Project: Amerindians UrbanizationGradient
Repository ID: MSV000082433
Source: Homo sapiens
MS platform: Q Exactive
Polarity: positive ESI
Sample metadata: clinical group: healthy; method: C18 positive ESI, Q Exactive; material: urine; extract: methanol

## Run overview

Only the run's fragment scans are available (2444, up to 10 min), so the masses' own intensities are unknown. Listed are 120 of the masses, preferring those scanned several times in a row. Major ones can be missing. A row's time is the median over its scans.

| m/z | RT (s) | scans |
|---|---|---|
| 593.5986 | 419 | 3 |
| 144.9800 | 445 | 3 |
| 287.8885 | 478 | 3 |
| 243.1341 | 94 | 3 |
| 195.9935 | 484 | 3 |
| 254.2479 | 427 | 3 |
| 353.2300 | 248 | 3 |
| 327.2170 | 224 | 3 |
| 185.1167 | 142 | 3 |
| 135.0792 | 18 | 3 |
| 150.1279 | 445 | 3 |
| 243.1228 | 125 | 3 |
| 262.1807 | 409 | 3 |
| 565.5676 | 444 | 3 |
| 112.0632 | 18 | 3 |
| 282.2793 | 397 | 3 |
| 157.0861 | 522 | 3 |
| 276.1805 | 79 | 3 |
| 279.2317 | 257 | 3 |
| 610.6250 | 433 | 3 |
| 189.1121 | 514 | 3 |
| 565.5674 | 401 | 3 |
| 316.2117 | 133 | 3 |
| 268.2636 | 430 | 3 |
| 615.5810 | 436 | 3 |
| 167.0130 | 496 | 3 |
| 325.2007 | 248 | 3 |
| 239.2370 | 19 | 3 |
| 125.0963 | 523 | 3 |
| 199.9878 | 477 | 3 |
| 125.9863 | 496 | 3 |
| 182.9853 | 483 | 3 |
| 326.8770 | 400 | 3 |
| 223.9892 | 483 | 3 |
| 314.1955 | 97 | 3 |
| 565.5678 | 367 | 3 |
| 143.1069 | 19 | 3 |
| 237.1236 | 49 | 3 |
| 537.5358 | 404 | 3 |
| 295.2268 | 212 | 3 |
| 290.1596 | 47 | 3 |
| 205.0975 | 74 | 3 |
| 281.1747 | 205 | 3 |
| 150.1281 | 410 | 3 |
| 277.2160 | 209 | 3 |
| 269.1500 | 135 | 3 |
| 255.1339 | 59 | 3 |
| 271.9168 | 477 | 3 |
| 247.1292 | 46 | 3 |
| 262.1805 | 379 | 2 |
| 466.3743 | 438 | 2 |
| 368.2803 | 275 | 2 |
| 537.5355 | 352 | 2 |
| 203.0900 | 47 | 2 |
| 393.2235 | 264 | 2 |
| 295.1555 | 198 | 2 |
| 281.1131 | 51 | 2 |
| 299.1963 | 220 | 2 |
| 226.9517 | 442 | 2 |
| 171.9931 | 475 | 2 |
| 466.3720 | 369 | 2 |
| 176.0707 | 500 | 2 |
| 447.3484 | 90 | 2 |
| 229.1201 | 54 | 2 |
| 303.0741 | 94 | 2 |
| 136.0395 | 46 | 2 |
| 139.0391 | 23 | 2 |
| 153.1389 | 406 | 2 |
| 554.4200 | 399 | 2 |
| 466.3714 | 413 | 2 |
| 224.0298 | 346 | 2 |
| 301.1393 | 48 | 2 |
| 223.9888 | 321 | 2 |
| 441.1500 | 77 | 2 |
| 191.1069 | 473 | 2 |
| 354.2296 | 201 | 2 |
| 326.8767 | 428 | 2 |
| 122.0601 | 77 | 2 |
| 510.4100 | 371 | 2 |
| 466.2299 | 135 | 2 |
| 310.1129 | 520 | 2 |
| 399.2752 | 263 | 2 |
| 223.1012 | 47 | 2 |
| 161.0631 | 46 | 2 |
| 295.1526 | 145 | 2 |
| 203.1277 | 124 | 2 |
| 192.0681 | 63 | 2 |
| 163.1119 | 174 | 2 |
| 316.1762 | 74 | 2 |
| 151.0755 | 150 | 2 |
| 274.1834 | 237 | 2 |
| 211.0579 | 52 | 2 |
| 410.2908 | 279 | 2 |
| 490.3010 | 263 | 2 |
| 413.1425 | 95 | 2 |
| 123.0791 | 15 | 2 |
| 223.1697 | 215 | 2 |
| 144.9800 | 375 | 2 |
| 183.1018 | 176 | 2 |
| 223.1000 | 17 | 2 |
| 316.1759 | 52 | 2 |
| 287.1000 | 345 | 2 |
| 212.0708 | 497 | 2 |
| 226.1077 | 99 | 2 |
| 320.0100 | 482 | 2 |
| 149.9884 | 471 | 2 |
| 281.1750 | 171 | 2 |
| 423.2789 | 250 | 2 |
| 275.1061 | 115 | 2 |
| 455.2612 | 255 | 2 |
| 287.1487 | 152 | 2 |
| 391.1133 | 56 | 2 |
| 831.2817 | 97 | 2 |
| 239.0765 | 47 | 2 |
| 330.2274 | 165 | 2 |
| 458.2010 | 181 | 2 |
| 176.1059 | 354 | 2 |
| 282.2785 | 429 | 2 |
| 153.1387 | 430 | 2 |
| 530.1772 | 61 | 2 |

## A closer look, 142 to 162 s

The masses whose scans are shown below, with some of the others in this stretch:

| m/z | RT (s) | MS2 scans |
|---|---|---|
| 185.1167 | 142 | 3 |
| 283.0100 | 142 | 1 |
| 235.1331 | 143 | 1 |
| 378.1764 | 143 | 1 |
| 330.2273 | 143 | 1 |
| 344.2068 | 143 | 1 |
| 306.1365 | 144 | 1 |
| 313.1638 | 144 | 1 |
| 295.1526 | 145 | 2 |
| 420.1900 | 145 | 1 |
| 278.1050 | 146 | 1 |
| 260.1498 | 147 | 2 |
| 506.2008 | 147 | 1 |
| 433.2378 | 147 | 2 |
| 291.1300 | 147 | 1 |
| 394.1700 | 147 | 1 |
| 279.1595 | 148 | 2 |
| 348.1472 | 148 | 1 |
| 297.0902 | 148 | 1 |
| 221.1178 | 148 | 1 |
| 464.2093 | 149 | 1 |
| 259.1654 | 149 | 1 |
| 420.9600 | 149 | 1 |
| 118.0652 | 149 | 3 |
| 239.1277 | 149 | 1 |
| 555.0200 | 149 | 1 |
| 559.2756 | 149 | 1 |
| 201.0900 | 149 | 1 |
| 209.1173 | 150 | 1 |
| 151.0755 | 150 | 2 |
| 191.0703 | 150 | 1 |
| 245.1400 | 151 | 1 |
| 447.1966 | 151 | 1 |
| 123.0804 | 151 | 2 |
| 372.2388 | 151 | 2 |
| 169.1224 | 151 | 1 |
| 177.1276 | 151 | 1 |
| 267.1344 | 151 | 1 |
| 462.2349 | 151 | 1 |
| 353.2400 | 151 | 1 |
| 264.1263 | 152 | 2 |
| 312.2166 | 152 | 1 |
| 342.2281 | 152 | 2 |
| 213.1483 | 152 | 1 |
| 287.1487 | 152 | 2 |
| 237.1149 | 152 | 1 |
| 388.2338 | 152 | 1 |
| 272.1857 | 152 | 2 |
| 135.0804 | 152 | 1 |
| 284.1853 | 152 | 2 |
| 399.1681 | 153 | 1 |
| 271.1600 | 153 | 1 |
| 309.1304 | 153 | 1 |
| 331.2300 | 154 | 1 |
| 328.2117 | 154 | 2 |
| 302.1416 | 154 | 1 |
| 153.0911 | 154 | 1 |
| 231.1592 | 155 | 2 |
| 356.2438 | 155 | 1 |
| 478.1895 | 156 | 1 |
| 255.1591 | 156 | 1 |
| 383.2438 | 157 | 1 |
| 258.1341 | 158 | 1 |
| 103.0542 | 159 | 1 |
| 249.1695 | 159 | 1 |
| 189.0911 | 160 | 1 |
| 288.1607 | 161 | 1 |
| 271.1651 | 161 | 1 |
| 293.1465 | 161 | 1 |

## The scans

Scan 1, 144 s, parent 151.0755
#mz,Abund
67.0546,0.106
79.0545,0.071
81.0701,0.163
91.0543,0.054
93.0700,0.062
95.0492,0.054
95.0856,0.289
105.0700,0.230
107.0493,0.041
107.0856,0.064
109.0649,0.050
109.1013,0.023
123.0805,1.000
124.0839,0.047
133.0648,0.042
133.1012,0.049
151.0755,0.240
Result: Composition C9H11O2+; not identified further. May be an in-source fragment. (p = 1.00).
Fragment ions:
  67.0546 = C5H7+
  79.0545 = C6H7+
  81.0701 = C6H9+
  91.0543 = C7H7+
  93.0700 = C7H9+
  95.0492 = C6H7O+
  95.0856 = C7H11+
  105.0700 = C8H9+
  107.0493 = C7H7O+
  107.0856 = C8H11+
  109.0649 = C7H9O+
  123.0805 = C8H11O+
  133.0648 = C9H9O+
  151.0755 = C9H11O2+ (precursor)

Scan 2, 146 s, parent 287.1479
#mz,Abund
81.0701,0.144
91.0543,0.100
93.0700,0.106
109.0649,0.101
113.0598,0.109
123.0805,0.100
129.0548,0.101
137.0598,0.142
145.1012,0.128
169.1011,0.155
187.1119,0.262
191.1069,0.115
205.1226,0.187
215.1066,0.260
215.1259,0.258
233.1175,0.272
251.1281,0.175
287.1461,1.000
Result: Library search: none. Tentative formulas, best first: C14H23O6+ 0.47. Losses from the precursor: 2 H2O to 251.1281, 3 H2O to 233.1175. Small ions: 169.1011 C13H13+, 145.1012 C11H13+, 93.0700 C7H9+, 91.0543 C7H7+, 81.0701 C6H9+. Possible markers: 91.0543 (benzyl or tropylium).

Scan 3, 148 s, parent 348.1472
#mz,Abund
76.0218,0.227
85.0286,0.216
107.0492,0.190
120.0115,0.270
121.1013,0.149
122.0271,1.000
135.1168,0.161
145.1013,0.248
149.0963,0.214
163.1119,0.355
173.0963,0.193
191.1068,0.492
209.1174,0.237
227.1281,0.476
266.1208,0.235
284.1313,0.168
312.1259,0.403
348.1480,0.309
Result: Ion C15H26NO6S+, likely [M+H]+ of C15H25NO6S; structure open. (p = 0.87).
Chance of each structure for C15H25NO6S [M+H]+:
  NC(CSC(C=CCCCCCCC(=O)O)CC(=O)O)C(=O)O (in silico): 6%
  NC(CSC1CC(=O)OC1CCCCCCCC(=O)O)C(=O)O (in silico): 4%
  something else: 90%
Fragment ions:
  76.0218 = C2H6NS+
  85.0286 = C4H5O2+
  107.0492 = C7H7O+
  120.0115 = C3H6NO2S+
  121.1013 = C9H13+
  122.0271 = C3H8NO2S+
  135.1168 = C10H15+
  145.1013 = C11H13+
  149.0963 = C10H13O+
  163.1119 = C11H15O+
  173.0963 = C12H13O+
  191.1068 = C12H15O2+
  209.1174 = C12H17O3+
  227.1281 = C12H19O4+
  266.1208 = C14H20NO2S+
  284.1313 = C14H22NO3S+
  312.1259 = C15H22NO4S+
  348.1480 = C15H26NO6S+ (precursor)

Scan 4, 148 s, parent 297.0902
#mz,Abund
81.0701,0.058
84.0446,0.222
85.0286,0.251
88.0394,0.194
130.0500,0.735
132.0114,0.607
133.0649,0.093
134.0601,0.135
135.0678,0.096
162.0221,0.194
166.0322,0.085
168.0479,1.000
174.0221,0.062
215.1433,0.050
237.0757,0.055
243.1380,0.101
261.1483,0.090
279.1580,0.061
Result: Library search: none. Tentative formulas, best first: C13H17N2O4S+ 0.56. If right, neutral C13H16N2O4S, [M+H]+. Assuming C13H17N2O4S+: fragment formulas: 174.0221 C6H8NO3S+, 168.0479 C8H10NOS+, 166.0322 C8H8NOS+, 162.0221 C5H8NO3S+, 134.0601 C8H8NO+, 133.0649 C9H9O+, 132.0114 C4H6NO2S+, 130.0500 C5H8NO3+, 88.0394 C3H6NO2+, 85.0286 C4H5O2+, 84.0446 C4H6NO+, 81.0701 C6H9+. Losses from the precursor: C5H7NO3 to 168.0479.

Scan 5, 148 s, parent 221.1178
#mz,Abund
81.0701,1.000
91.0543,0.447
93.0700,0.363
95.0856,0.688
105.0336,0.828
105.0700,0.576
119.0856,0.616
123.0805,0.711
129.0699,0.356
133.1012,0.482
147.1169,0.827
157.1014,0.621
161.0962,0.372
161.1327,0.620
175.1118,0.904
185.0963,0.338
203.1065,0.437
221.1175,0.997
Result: Composition C13H17O3+; not identified further. This scan alone may not settle the call. (p = 0.97).
Fragment ions:
  81.0701 = C6H9+
  91.0543 = C7H7+
  93.0700 = C7H9+
  95.0856 = C7H11+
  105.0336 = C7H5O+
  105.0700 = C8H9+
  119.0856 = C9H11+
  123.0805 = C8H11O+
  129.0699 = C10H9+
  133.1012 = C10H13+
  147.1169 = C11H15+
  157.1014 = C12H13+
  161.0962 = C11H13O+
  175.1118 = C12H15O+
  185.0963 = C13H13O+
  203.1065 = C13H15O2+
  221.1175 = C13H17O3+ (precursor)

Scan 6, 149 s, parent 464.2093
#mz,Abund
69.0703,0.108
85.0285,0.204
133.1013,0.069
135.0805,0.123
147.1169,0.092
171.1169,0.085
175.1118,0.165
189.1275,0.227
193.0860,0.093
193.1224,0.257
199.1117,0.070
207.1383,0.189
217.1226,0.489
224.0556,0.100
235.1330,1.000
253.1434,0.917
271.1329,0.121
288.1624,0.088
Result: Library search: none. Tentative formulas, best first: C24H34NO6S+ 0.52. Assuming C24H34NO6S+: peaks explained: 288.1624 C14H26NO3S+, 271.1329 C17H19O3+, 253.1434 C14H21O4+, 235.1330 C14H19O3+, 224.0556 C10H10NO5+, 217.1226 C14H17O2+, 207.1383 C13H19O2+, 199.1117 C14H15O+, 193.1224 C12H17O2+, 193.0860 C11H13O3+, 189.1275 C13H17O+, 175.1118 C12H15O+, 171.1169 C13H15+, 147.1169 C11H15+, 135.0805 C9H11O+, 133.1013 C10H13+, 85.0285 C4H5O2+, 69.0703 C5H9+.

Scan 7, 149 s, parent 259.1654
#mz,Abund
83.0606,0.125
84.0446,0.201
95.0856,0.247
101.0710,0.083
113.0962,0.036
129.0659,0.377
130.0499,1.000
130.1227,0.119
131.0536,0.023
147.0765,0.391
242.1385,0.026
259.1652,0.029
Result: [M+H]+ of C12H22N2O4; a weak lead is 4-methylhexanoylglutamine, CCC(C)CCC(=O)NC(CCC(N)=O)C(=O)O or something close to it. (p = 0.53).
Fragment ions:
  83.0606 = C4H7N2+
  84.0446 = C4H6NO+
  95.0856 = C7H11+
  101.0710 = C4H9N2O+
  129.0659 = C5H9N2O2+
  130.0499 = C5H8NO3+
  130.1227 = C7H16NO+
  147.0765 = C5H11N2O3+
  259.1652 = C12H23N2O4+ (precursor)

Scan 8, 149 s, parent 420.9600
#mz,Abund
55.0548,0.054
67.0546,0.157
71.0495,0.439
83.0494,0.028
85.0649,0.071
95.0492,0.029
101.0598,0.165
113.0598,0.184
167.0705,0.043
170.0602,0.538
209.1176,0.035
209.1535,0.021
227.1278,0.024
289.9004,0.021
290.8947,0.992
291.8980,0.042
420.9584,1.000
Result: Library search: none. No formula scored well. Small ions: 71.0495 C4H7O+, 67.0546 C5H7+, 55.0548 C4H7+.

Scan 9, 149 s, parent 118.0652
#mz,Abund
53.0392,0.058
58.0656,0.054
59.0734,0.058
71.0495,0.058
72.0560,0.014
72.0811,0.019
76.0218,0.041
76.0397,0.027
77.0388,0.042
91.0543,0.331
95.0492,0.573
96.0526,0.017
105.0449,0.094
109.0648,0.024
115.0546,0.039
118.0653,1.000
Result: Composition C8H8N+; not identified further.

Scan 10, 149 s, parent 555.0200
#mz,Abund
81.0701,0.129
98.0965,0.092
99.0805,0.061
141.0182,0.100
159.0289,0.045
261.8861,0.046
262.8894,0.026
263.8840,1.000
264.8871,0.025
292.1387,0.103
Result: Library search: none. No formula scored well. Small ions: 98.0965 C6H12N+, 81.0701 C6H9+.

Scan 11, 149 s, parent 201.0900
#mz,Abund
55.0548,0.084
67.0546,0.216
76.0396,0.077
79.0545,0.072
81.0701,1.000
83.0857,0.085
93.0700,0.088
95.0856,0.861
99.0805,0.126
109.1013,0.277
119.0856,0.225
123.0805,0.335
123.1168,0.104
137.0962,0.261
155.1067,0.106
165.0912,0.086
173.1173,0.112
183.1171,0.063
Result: Ion formula probably C13H13O2+. This ion alone may not settle the call.

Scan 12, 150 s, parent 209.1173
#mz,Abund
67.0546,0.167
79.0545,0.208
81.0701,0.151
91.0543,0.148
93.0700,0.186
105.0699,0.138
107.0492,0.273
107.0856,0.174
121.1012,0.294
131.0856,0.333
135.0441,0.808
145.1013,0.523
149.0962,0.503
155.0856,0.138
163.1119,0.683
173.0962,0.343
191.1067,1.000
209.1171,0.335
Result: Level 3: related to the [M+H]+ ion of 8-[3-oxo-2-[(E)-pent-2-enyl]cyclopenten-1-yl]octanoic acid, CCC=CCC1=C(CCCCCCCC(=O)O)CCC1=O, with -C6H12 (-84.0939 Da). So [M+H]+ of C12H16O3. The link is tentative.
Fragment ions:
  79.0545 = C6H7+
  81.0701 = C6H9+
  91.0543 = C7H7+
  93.0700 = C7H9+
  105.0699 = C8H9+
  107.0492 = C7H7O+
  107.0856 = C8H11+
  121.1012 = C9H13+
  131.0856 = C10H11+
  135.0441 = C8H7O2+
  145.1013 = C11H13+
  149.0962 = C10H13O+
  155.0856 = C12H11+
  163.1119 = C11H15O+
  173.0962 = C12H13O+
  191.1067 = C12H15O2+
  209.1171 = C12H17O3+ (precursor)

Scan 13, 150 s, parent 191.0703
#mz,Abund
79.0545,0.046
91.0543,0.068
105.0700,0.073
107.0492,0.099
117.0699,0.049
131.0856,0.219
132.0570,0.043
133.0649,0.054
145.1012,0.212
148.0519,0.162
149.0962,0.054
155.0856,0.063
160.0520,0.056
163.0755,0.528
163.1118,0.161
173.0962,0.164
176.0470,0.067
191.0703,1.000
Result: [M+H-H2O]+ of C11H12O4; a weak lead is 3,4-Dimethoxycinnamic acid, COc1ccc(C=CC(=O)O)cc1OC or something close to it. (p = 0.65).
Chance of each structure for C11H12O4 [M+H-H2O]+:
  3,4-Dimethoxycinnamic acid, COc1ccc(C=CC(=O)O)cc1OC: 44%
  3,5-Dimethoxycinnamic acid, COc1cc(C=CC(=O)O)cc(OC)c1: 3%
  something else: 53%
Fragment ions:
  79.0545 = C6H7+
  91.0543 = C7H7+
  105.0700 = C8H9+
  107.0492 = C7H7O+
  117.0699 = C9H9+
  133.0649 = C9H9O+
  148.0519 = C9H8O2+•
  160.0520 = C10H8O2+•
  163.0755 = C10H11O2+
  176.0470 = C10H8O3+•
  191.0703 = C11H11O3+ (precursor)

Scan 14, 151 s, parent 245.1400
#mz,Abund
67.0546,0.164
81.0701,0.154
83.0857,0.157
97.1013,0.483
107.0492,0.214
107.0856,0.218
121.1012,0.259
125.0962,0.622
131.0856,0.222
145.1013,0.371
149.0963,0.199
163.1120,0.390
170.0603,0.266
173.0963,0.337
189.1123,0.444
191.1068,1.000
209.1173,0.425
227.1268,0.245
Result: Ion formula probably C12H21O5+. This scan alone may not settle the call. (p = 0.80).
Fragment ions:
  67.0546 = C5H7+
  81.0701 = C6H9+
  83.0857 = C6H11+
  97.1013 = C7H13+
  107.0492 = C7H7O+
  107.0856 = C8H11+
  121.1012 = C9H13+
  125.0962 = C8H13O+
  131.0856 = C10H11+
  145.1013 = C11H13+
  149.0963 = C10H13O+
  163.1120 = C11H15O+
  173.0963 = C12H13O+
  189.1123 = C9H17O4+
  191.1068 = C12H15O2+
  209.1173 = C12H17O3+
  227.1268 = C12H19O4+

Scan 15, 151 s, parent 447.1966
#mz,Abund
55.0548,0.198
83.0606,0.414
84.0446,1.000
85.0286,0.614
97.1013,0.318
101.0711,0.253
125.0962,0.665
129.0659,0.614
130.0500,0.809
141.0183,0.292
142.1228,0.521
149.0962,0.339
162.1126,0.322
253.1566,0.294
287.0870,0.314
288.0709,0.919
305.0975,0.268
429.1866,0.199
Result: Ion formula probably C19H31N2O10+. (p = 0.77).
Fragment ions:
  55.0548 = C4H7+
  83.0606 = C4H7N2+
  84.0446 = C4H6NO+
  85.0286 = C4H5O2+
  97.1013 = C7H13+
  101.0711 = C4H9N2O+
  125.0962 = C8H13O+
  129.0659 = C5H9N2O2+
  130.0500 = C5H8NO3+
  141.0183 = C6H5O4+
  142.1228 = C8H16NO+
  149.0962 = C10H13O+
  162.1126 = C7H16NO3+
  287.0870 = C11H15N2O7+
  288.0709 = C11H14NO8+
  305.0975 = C11H17N2O8+
  429.1866 = C19H29N2O9+

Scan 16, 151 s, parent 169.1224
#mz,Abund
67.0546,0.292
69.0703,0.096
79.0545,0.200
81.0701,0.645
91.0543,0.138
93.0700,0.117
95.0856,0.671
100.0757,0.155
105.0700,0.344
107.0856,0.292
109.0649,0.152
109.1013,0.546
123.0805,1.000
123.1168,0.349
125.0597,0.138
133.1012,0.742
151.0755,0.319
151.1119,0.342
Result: Composition C10H17O2+; not identified further. (p = 1.00).
Fragment ions:
  67.0546 = C5H7+
  69.0703 = C5H9+
  79.0545 = C6H7+
  81.0701 = C6H9+
  91.0543 = C7H7+
  93.0700 = C7H9+
  95.0856 = C7H11+
  105.0700 = C8H9+
  107.0856 = C8H11+
  109.0649 = C7H9O+
  109.1013 = C8H13+
  123.0805 = C8H11O+
  123.1168 = C9H15+
  125.0597 = C7H9O2+
  133.1012 = C10H13+
  151.1119 = C10H15O+

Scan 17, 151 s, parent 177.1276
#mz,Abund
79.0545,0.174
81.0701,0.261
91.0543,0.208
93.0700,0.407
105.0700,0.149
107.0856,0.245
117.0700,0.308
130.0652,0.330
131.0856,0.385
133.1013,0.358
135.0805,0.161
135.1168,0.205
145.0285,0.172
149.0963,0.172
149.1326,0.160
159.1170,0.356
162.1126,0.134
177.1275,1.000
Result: Composition C12H17O+; not identified further. May be an in-source fragment. (p = 1.00).
Fragment ions:
  79.0545 = C6H7+
  81.0701 = C6H9+
  91.0543 = C7H7+
  93.0700 = C7H9+
  105.0700 = C8H9+
  107.0856 = C8H11+
  117.0700 = C9H9+
  131.0856 = C10H11+
  133.1013 = C10H13+
  135.0805 = C9H11O+
  135.1168 = C10H15+
  149.0963 = C10H13O+
  149.1326 = C11H17+
  159.1170 = C12H15+
  177.1275 = C12H17O+ (precursor)

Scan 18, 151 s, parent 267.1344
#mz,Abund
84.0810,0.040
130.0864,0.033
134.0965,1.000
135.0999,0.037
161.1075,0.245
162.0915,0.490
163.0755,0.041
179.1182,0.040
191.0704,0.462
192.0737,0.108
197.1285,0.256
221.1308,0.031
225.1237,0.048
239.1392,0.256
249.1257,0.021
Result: Ion C13H19N2O4+, likely [M+H]+ of C13H18N2O4; structure open. (p = 0.71). Class: Carboxylic acids and derivatives.
Chance of each structure for C13H18N2O4 [M+H]+:
  CC(=O)NC(CCCCn1cccc1C=O)C(=O)O (in silico): 13%
  something else: 87%
Fragment ions:
  84.0810 = C5H10N+
  134.0965 = C9H12N+
  161.1075 = C10H13N2+
  162.0915 = C10H12NO+
  163.0755 = C10H11O2+
  191.0704 = C11H11O3+
  197.1285 = C10H17N2O2+
  225.1237 = C11H17N2O3+
  239.1392 = C12H19N2O3+

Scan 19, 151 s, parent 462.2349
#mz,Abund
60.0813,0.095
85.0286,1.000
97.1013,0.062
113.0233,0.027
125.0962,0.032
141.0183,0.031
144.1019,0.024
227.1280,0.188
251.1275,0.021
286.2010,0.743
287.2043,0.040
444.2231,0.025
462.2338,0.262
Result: Ion C21H36NO10+, likely [M+H]+ of C21H35NO10; structure open. (p = 0.86).
Fragment ions:
  60.0813 = C3H10N+
  85.0286 = C4H5O2+
  97.1013 = C7H13+
  227.1280 = C12H19O4+
  286.2010 = C15H28NO4+
  462.2338 = C21H36NO10+ (precursor)

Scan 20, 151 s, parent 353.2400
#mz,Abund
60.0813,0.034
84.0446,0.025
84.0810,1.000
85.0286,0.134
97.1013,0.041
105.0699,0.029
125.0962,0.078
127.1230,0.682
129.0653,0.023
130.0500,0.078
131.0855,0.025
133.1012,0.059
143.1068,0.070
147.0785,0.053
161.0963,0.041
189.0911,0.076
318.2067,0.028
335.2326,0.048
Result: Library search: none. Tentative formulas, best first: C14H33N4O6+ 0.62. If right, neutral C14H32N4O6, [M+H]+. Assuming C14H33N4O6+: assigned ions: 189.0911 C12H13O2+, 161.0963 C11H13O+, 143.1068 C8H15O2+, 133.1012 C10H13+, 130.0500 C5H8NO3+, 127.1230 C7H15N2+, 125.0962 C8H13O+, 97.1013 C7H13+, 85.0286 C4H5O2+, 84.0810 C5H10N+.

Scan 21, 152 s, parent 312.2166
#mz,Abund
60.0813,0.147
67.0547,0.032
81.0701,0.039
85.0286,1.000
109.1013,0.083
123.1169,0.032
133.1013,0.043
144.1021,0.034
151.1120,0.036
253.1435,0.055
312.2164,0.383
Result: CAR 10:2, C17H29NO4, [M+H]+; acylcarnitine by its class-specific fragments.
Fragment ions:
  60.0813 = C3H10N+
  85.0286 = C4H5O2+
  109.1013 = C8H13+
  133.1013 = C10H13+
  253.1435 = C14H21O4+
  312.2164 = C17H30NO4+ (precursor)

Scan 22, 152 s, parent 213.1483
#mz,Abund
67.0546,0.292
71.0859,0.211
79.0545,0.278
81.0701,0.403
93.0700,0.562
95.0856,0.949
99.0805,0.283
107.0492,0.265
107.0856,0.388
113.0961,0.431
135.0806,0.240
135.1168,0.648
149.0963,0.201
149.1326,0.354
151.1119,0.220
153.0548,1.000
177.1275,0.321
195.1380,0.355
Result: Ion formula probably C12H21O3+. (p = 0.87).
Fragment ions:
  67.0546 = C5H7+
  71.0859 = C5H11+
  79.0545 = C6H7+
  81.0701 = C6H9+
  93.0700 = C7H9+
  95.0856 = C7H11+
  99.0805 = C6H11O+
  107.0492 = C7H7O+
  107.0856 = C8H11+
  113.0961 = C7H13O+
  135.0806 = C9H11O+
  135.1168 = C10H15+
  149.0963 = C10H13O+
  149.1326 = C11H17+
  151.1119 = C10H15O+
  177.1275 = C12H17O+
  195.1380 = C12H19O2+

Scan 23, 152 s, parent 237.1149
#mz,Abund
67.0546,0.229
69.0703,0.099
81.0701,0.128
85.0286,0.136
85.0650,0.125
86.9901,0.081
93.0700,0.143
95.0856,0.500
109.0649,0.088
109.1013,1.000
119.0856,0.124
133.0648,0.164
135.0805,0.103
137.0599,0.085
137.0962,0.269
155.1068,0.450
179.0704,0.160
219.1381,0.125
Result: Ion C10H21O4S+, likely [M+H]+ of C10H20O4S; structure open. (p = 0.90).
Chance of each structure for C10H20O4S [M+H]+:
  C[S+]([O-])CCCCCCC(O)CC(=O)O (in silico): 7%
  C[S+]([O-])CCCCCC(O)CCC(=O)O (in silico): 4%
  something else: 89%
Fragment ions:
  67.0546 = C5H7+
  69.0703 = C5H9+
  81.0701 = C6H9+
  85.0286 = C4H5O2+
  85.0650 = C5H9O+
  86.9901 = C3H3OS+
  93.0700 = C7H9+
  95.0856 = C7H11+
  109.0649 = C7H9O+
  109.1013 = C8H13+
  119.0856 = C9H11+
  133.0648 = C9H9O+
  135.0805 = C9H11O+
  137.0599 = C8H9O2+
  137.0962 = C9H13O+
  155.1068 = C9H15O2+

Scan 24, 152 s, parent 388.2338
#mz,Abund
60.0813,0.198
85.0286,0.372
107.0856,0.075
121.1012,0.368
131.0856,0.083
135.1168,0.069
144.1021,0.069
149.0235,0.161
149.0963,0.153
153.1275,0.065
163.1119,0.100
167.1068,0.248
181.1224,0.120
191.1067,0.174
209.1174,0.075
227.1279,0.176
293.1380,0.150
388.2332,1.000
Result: A weak lead: CAR 12:2;O3, C19H33NO7, [M+H]+. (p = 0.57).
Fragment ions:
  60.0813 = C3H10N+
  85.0286 = C4H5O2+
  107.0856 = C8H11+
  121.1012 = C9H13+
  131.0856 = C10H11+
  135.1168 = C10H15+
  144.1021 = C7H14NO2+
  149.0235 = C8H5O3+
  149.0963 = C10H13O+
  153.1275 = C10H17O+
  163.1119 = C11H15O+
  167.1068 = C10H15O2+
  181.1224 = C11H17O2+
  191.1067 = C12H15O2+
  209.1174 = C12H17O3+
  227.1279 = C12H19O4+
  293.1380 = C16H21O5+
  388.2332 = C19H34NO7+ (precursor)

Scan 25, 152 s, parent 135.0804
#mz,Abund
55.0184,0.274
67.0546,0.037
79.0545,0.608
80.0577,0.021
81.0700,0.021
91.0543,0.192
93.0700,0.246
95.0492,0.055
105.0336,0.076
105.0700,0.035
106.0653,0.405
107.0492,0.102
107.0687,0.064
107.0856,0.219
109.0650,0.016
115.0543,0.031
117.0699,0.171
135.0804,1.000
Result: Composition C9H11O+; not identified further. (p = 1.00).
Fragment ions:
  55.0184 = C3H3O+
  67.0546 = C5H7+
  79.0545 = C6H7+
  91.0543 = C7H7+
  93.0700 = C7H9+
  95.0492 = C6H7O+
  105.0336 = C7H5O+
  105.0700 = C8H9+
  107.0492 = C7H7O+
  107.0856 = C8H11+
  117.0699 = C9H9+
  135.0804 = C9H11O+ (precursor)

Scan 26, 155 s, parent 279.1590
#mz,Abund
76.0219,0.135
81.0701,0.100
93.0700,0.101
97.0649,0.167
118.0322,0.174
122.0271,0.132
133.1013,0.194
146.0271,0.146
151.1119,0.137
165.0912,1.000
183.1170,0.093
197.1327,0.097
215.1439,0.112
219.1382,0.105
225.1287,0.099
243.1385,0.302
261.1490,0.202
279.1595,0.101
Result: Composition C16H23O4+; not identified further. (p = 1.00).
Fragment ions:
  81.0701 = C6H9+
  93.0700 = C7H9+
  97.0649 = C6H9O+
  133.1013 = C10H13+
  151.1119 = C10H15O+
  165.0912 = C10H13O2+
  183.1170 = C14H15+
  197.1327 = C15H17+
  215.1439 = C15H19O+
  219.1382 = C14H19O2+
  225.1287 = C16H17O+
  243.1385 = C16H19O2+
  261.1490 = C16H21O3+
  279.1595 = C16H23O4+ (precursor)

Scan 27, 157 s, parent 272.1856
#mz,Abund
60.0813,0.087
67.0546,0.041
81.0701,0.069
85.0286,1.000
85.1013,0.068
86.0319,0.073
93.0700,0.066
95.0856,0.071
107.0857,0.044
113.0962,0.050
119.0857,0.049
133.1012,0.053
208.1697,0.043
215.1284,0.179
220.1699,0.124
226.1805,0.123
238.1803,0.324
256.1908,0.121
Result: Composition C14H26NO4+; not identified further. (p = 0.99). Class: Fatty Acyls.
Fragment ions:
  60.0813 = C3H10N+
  67.0546 = C5H7+
  81.0701 = C6H9+
  85.0286 = C4H5O2+
  85.1013 = C6H13+
  93.0700 = C7H9+
  95.0856 = C7H11+
  107.0857 = C8H11+
  113.0962 = C7H13O+
  119.0857 = C9H11+
  133.1012 = C10H13+
  208.1697 = C13H22NO+
  215.1284 = C11H19O4+
  226.1805 = C13H24NO2+

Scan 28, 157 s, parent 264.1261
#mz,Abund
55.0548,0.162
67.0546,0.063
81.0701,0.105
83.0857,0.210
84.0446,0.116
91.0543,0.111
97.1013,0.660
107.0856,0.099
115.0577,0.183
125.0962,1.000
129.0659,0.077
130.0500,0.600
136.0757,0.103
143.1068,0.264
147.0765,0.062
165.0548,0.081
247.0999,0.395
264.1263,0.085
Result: Ion C11H22NO4S+, likely [M+H]+ of C11H21NO4S; structure open. (p = 0.99).
Chance of each structure for C11H21NO4S [M+H]+:
  CCCCCC(CC(=O)O)SCC(N)C(=O)O (in silico): 13%
  8-(2-amino-2-carboxyethyl)sulfanyloctanoic acid, NC(CSCCCCCCCC(=O)O)C(=O)O: 10%
  something else: 77%
Fragment ions:
  55.0548 = C4H7+
  67.0546 = C5H7+
  81.0701 = C6H9+
  83.0857 = C6H11+
  84.0446 = C4H6NO+
  91.0543 = C7H7+
  97.1013 = C7H13+
  107.0856 = C8H11+
  115.0577 = C6H11S+
  125.0962 = C8H13O+
  130.0500 = C5H8NO3+
  136.0757 = C8H10NO+
  143.1068 = C8H15O2+
  247.0999 = C11H19O4S+
  264.1263 = C11H22NO4S+ (precursor)

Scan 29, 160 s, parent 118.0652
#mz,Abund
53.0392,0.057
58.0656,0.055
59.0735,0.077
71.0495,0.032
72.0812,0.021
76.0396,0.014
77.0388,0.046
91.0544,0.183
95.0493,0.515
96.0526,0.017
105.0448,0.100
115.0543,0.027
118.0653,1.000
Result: Composition C8H8N+; not identified further.

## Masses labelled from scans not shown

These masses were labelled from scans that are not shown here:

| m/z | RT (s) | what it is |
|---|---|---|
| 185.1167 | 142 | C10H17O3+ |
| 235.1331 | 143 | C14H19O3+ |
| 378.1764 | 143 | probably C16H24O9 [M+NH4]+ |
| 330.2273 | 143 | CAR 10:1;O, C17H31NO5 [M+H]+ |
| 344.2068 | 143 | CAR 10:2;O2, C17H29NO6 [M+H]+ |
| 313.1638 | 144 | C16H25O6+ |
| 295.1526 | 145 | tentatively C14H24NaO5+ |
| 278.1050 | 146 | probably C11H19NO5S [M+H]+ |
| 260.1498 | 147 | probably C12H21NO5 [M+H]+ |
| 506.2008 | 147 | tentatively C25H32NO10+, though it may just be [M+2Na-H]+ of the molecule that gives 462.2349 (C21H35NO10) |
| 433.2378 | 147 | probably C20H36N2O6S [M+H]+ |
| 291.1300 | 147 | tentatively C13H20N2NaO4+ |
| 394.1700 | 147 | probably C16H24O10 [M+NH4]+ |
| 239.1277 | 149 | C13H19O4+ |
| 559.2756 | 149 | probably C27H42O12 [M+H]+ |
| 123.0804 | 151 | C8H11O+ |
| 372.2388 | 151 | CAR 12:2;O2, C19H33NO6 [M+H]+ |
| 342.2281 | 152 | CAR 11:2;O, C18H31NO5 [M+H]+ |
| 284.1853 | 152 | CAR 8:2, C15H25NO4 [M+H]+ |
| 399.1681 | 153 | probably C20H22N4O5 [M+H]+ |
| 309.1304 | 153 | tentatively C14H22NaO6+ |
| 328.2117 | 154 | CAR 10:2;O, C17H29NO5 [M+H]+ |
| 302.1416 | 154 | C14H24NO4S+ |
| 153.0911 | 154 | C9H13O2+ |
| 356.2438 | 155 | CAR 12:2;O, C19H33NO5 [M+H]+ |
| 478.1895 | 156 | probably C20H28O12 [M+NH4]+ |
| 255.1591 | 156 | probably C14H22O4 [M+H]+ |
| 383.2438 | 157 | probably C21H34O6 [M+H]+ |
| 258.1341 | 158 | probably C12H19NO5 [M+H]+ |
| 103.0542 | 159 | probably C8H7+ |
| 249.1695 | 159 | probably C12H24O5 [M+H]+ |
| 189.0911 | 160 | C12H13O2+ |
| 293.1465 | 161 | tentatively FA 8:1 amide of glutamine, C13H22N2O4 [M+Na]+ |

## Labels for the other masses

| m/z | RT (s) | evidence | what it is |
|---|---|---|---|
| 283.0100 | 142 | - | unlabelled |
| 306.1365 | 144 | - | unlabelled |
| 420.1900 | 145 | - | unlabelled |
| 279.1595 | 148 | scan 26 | C16H23O4+ |
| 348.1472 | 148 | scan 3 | probably C15H25NO6S [M+H]+ |
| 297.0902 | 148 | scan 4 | unlabelled |
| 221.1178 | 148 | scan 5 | probably C13H17O3+ |
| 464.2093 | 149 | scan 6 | unlabelled |
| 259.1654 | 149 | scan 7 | tentatively 4-methylhexanoylglutamine or an isomer, C12H22N2O4 [M+H]+ |
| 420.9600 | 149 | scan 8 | unlabelled |
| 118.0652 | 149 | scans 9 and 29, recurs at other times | probably C8H8N+ (perhaps background, or a peak's tail) |
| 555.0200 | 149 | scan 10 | unlabelled |
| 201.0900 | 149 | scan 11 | tentatively C13H13O2+ |
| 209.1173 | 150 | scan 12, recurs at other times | probably C12H16O3 [M+H]+ (perhaps background, or a peak's tail) |
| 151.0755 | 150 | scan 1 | C9H11O2+ |
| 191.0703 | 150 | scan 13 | tentatively 3,4-Dimethoxycinnamic acid or an isomer, C11H12O4 [M+H-H2O]+ |
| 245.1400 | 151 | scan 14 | tentatively C12H21O5+ |
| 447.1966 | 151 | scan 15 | tentatively C19H31N2O10+ |
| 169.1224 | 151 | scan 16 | C10H17O2+ |
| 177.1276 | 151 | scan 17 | C12H17O+ |
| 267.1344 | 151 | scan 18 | probably C13H18N2O4 [M+H]+ |
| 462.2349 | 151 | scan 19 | probably C21H35NO10 [M+H]+ |
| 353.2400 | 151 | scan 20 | unlabelled |
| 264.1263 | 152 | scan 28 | probably C11H21NO4S [M+H]+ |
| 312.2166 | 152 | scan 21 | CAR 10:2, C17H29NO4 [M+H]+ |
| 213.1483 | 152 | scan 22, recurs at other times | tentatively C12H21O3+ (perhaps background, or a peak's tail) |
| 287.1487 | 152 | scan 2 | unlabelled |
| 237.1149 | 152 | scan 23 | probably C10H20O4S [M+H]+ |
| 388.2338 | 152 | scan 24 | tentatively CAR 12:2;O3, C19H33NO7 [M+H]+ |
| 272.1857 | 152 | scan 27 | C14H26NO4+ |
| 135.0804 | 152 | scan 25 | C9H11O+ |
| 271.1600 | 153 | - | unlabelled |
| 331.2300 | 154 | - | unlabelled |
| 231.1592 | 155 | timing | probably [M+H-H2O]+ of the molecule that gives 249.1695 (C12H24O5) |
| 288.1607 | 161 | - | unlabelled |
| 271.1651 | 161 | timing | probably [M+H]+ of the molecule that gives 293.1465 (tentatively FA 8:1 amide of glutamine) |

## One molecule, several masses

- At 159 s, 2 masses probably come from one molecule, C12H24O5: 249.1695 [M+H]+ and 231.1592 [M+H-H2O]+.
- At 161 s, 2 masses probably come from one molecule, tentatively FA 8:1 amide of glutamine (C13H22N2O4): 293.1465 [M+Na]+ and 271.1651 [M+H]+.